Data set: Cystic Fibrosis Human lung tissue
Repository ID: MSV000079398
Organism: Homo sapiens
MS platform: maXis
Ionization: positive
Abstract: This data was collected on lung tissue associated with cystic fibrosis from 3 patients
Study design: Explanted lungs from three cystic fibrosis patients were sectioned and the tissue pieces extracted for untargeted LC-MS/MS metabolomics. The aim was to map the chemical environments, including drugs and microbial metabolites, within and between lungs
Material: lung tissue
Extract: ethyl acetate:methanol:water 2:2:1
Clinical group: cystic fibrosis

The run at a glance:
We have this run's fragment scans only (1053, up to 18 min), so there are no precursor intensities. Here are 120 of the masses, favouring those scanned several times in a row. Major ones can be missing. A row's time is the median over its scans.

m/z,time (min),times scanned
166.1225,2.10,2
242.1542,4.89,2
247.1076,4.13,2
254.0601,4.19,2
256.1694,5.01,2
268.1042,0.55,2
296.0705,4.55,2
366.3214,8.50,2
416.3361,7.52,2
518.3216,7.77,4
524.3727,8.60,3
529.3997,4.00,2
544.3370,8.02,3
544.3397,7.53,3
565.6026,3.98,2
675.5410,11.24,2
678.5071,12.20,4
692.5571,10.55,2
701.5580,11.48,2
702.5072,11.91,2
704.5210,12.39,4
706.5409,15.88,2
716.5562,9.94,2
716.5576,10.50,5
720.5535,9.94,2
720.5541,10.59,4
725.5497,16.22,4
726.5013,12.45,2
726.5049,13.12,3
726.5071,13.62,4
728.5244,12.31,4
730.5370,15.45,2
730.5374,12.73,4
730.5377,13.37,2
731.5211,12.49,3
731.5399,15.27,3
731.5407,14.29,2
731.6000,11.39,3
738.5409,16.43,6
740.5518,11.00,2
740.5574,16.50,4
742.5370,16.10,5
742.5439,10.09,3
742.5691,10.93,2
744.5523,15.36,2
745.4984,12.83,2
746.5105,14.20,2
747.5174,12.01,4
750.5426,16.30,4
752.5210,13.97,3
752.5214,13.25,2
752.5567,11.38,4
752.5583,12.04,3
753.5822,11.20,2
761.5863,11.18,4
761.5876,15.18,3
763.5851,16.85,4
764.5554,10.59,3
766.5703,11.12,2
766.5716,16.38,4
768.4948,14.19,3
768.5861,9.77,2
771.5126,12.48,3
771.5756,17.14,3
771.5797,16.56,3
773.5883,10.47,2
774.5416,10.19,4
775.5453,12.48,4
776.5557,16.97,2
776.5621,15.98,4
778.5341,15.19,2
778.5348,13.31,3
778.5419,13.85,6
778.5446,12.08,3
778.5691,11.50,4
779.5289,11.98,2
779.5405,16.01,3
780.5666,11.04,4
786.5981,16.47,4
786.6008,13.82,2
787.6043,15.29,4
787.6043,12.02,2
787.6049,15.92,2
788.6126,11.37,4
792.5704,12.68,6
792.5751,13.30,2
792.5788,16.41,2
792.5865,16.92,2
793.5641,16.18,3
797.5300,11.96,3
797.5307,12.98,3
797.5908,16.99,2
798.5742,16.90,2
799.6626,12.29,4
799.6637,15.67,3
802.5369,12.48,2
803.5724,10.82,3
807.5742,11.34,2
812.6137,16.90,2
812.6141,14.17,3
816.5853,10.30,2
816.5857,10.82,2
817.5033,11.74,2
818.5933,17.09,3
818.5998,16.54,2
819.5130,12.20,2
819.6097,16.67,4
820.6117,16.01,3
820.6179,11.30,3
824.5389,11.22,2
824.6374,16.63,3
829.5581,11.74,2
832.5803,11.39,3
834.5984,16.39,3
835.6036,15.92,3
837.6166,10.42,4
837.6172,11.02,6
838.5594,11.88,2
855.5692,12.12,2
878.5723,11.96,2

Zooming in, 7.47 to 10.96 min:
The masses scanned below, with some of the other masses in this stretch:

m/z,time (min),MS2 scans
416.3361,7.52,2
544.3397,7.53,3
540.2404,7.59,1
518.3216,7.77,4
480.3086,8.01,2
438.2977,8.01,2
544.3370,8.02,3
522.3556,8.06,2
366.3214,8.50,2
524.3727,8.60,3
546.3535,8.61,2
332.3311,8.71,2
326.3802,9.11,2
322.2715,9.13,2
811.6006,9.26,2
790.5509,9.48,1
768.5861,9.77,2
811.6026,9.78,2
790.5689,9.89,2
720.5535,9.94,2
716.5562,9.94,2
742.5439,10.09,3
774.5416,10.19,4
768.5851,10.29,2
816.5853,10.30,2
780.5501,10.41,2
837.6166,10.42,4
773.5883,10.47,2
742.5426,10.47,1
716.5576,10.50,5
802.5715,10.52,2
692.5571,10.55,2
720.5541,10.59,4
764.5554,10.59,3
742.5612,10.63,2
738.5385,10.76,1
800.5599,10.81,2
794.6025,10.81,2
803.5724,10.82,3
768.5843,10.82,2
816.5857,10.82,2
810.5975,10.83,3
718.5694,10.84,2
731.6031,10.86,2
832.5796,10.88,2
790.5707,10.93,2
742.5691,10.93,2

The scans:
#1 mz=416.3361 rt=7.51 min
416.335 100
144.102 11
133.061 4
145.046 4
Likely the lipid CAR 16:0;O (C23H45NO5, [M+H]+).
Peak formulas, by exact mass: 144.102 C7H14NO2+ | 416.335 precursor

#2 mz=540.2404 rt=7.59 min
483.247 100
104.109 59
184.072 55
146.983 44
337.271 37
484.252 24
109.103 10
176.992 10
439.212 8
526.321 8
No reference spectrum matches. Formula: undetermined.

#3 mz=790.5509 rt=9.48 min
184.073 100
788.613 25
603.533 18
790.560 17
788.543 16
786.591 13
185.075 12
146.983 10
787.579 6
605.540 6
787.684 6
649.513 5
Ion C42H81NO10P+, likely [M+H]+ of C42H80NO10P; structure open. This scan alone may not settle the call.

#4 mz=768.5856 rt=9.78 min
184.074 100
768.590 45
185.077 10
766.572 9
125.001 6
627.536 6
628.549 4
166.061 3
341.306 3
Tentative composition C44H83NO7P+. Likely class: Glycerophospholipids.
Peak formulas, by exact mass: 627.536 C41H71O4+ | 768.590 precursor

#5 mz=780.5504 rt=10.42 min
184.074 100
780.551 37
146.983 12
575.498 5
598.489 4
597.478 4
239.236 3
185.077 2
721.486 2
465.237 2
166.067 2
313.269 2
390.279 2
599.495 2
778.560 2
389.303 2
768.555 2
Tentative composition C42H80NNaO8P+. Likely class: Glycerophospholipids.

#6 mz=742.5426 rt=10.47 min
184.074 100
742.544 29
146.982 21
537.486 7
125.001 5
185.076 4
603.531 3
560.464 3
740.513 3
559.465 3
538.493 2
Tentative composition C39H78NNaO8P+. Another ion of the same compound would help confirm this.

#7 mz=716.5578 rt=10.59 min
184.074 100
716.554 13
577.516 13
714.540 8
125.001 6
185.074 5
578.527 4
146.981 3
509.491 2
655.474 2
Ion C40H79NO7P+, likely [M+H]+ of C40H78NO7P; structure open.

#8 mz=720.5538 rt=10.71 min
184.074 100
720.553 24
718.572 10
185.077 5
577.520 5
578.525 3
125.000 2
Level 3: PC 31:0 | C39H78NO8P | [M+H]+. Sum composition; the individual chains are not resolved.
Peak formulas, by exact mass: 577.520 C37H69O4+ | 720.553 precursor

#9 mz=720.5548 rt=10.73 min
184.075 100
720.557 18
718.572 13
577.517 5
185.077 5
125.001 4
[M+H]+ of PC 31:0, C39H78NO8P (rule-based lipid annotation).

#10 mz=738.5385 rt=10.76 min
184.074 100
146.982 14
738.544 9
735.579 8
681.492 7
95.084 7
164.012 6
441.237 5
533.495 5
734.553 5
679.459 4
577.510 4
Tentative composition C40H78NNaO7P+. Another ion of the same compound would help confirm this.
Peak formulas, by exact mass: 441.237 C21H39NaO6P+ | 681.492 C37H71NaO7P+ | 738.544 precursor

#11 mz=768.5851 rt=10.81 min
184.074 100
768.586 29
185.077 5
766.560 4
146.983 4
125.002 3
The ion is C44H83NO7P+. Likely class: Glycerophospholipids.

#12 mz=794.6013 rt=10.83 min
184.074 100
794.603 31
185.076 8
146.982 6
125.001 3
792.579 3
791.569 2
Tentative composition C46H85NO7P+. Likely class: Glycerophospholipids.

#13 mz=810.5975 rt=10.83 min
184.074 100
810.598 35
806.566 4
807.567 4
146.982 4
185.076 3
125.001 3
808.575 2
Ion C46H85NO8P+, likely [M+H]+ of C46H84NO8P; structure open. Likely class: Glycerophospholipids.

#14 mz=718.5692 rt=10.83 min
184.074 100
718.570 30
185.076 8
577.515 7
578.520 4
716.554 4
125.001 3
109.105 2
Ion C40H81NO7P+, likely [M+H]+ of C40H80NO7P; structure open.
Peak formulas, by exact mass: 578.520 C36H68NO4+ | 718.570 precursor

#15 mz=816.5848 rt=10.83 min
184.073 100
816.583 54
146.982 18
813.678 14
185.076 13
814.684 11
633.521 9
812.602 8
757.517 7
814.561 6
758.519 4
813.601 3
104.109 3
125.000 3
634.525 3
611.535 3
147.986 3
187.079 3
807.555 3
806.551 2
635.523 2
Tentative composition C46H84NNaO7P+. Likely class: Glycerophospholipids. This scan alone may not settle the call.
Peak formulas, by exact mass: 757.517 C43H75NaO7P+ | 758.519 C42H74NNaO7P+ | 816.583 precursor

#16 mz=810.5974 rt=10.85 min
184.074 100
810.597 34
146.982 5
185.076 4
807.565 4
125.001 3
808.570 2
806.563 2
Ion C46H85NO8P+, likely [M+H]+ of C46H84NO8P; structure open. Likely class: Glycerophospholipids.

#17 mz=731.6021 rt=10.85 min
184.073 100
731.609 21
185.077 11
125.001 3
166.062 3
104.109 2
Tentative composition C41H84N2O6P+. This scan alone may not settle the call.

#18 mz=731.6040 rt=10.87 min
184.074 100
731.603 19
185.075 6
SM 36:1;O2, C41H83N2O6P, [M+H]+; sphingomyelin by its class-specific fragments.

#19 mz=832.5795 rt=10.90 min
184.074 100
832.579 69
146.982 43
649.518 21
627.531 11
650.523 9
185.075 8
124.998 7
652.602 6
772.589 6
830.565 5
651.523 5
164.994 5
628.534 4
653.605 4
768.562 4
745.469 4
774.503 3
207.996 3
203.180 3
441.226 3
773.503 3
Tentative composition C46H84NNaO8P+. Likely class: Glycerophospholipids.
Peak formulas, by exact mass: 164.994 C2H7NaO5P+ | 832.579 precursor

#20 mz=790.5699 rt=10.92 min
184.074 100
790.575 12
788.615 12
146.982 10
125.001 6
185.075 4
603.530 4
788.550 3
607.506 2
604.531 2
Tentative composition C44H82NNaO7P+. Likely class: Glycerophospholipids.

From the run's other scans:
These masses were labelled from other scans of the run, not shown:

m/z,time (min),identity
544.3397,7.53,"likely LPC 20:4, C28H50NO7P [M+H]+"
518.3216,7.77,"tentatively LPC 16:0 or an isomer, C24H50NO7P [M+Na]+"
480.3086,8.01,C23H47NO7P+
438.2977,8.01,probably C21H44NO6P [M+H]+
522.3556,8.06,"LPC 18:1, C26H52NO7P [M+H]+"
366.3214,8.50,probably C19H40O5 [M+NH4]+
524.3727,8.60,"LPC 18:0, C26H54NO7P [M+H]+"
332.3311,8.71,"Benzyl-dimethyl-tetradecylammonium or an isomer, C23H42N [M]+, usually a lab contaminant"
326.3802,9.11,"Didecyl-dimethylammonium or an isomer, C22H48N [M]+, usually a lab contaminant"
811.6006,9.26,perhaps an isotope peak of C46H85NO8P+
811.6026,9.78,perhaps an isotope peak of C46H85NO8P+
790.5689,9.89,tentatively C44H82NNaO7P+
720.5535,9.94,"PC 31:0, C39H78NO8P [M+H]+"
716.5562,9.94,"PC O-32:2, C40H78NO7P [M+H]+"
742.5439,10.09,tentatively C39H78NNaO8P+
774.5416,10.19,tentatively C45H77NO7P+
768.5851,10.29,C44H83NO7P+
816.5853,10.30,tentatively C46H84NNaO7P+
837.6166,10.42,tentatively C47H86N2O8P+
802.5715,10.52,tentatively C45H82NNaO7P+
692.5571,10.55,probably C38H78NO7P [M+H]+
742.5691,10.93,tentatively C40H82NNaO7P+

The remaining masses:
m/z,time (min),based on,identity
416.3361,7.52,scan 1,"likely CAR 16:0;O, C23H45NO5 [M+H]+"
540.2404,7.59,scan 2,not assigned
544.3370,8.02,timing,probably [M+Na]+ of the molecule that gives 522.3556 (LPC 18:1)
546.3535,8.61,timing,probably [M+Na]+ of the molecule that gives 524.3727 (LPC 18:0)
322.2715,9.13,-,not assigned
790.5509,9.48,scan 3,probably C42H80NO10P [M+H]+
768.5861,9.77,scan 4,tentatively C44H83NO7P+
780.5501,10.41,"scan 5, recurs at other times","tentatively C42H80NNaO8P+ (perhaps background, or a peak's tail)"
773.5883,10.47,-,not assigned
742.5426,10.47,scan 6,tentatively C39H78NNaO8P+
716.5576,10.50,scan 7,probably C40H78NO7P [M+H]+
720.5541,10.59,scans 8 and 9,"PC 31:0, C39H78NO8P [M+H]+"
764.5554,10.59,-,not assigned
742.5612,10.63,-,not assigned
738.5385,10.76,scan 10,tentatively C40H78NNaO7P+
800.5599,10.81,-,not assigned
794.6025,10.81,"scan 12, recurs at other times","tentatively C46H85NO7P+ (perhaps background, or a peak's tail)"
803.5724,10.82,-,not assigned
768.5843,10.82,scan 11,C44H83NO7P+
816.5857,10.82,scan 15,tentatively C46H84NNaO7P+
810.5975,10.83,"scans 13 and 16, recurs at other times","probably C46H84NO8P [M+H]+ (perhaps background, or a peak's tail)"
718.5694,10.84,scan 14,probably C40H80NO7P [M+H]+
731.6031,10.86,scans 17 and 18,"SM 36:1;O2, C41H83N2O6P [M+H]+"
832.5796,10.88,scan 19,tentatively C46H84NNaO8P+
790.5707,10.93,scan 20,tentatively C44H82NNaO7P+

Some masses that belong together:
- At 8.06 min, 2 masses probably come from one molecule, LPC 18:1 (C26H52NO7P): 522.3556 [M+H]+ and 544.3370 [M+Na]+.
- At 8.60 min, 2 masses probably come from one molecule, LPC 18:0 (C26H54NO7P): 524.3727 [M+H]+ and 546.3535 [M+Na]+.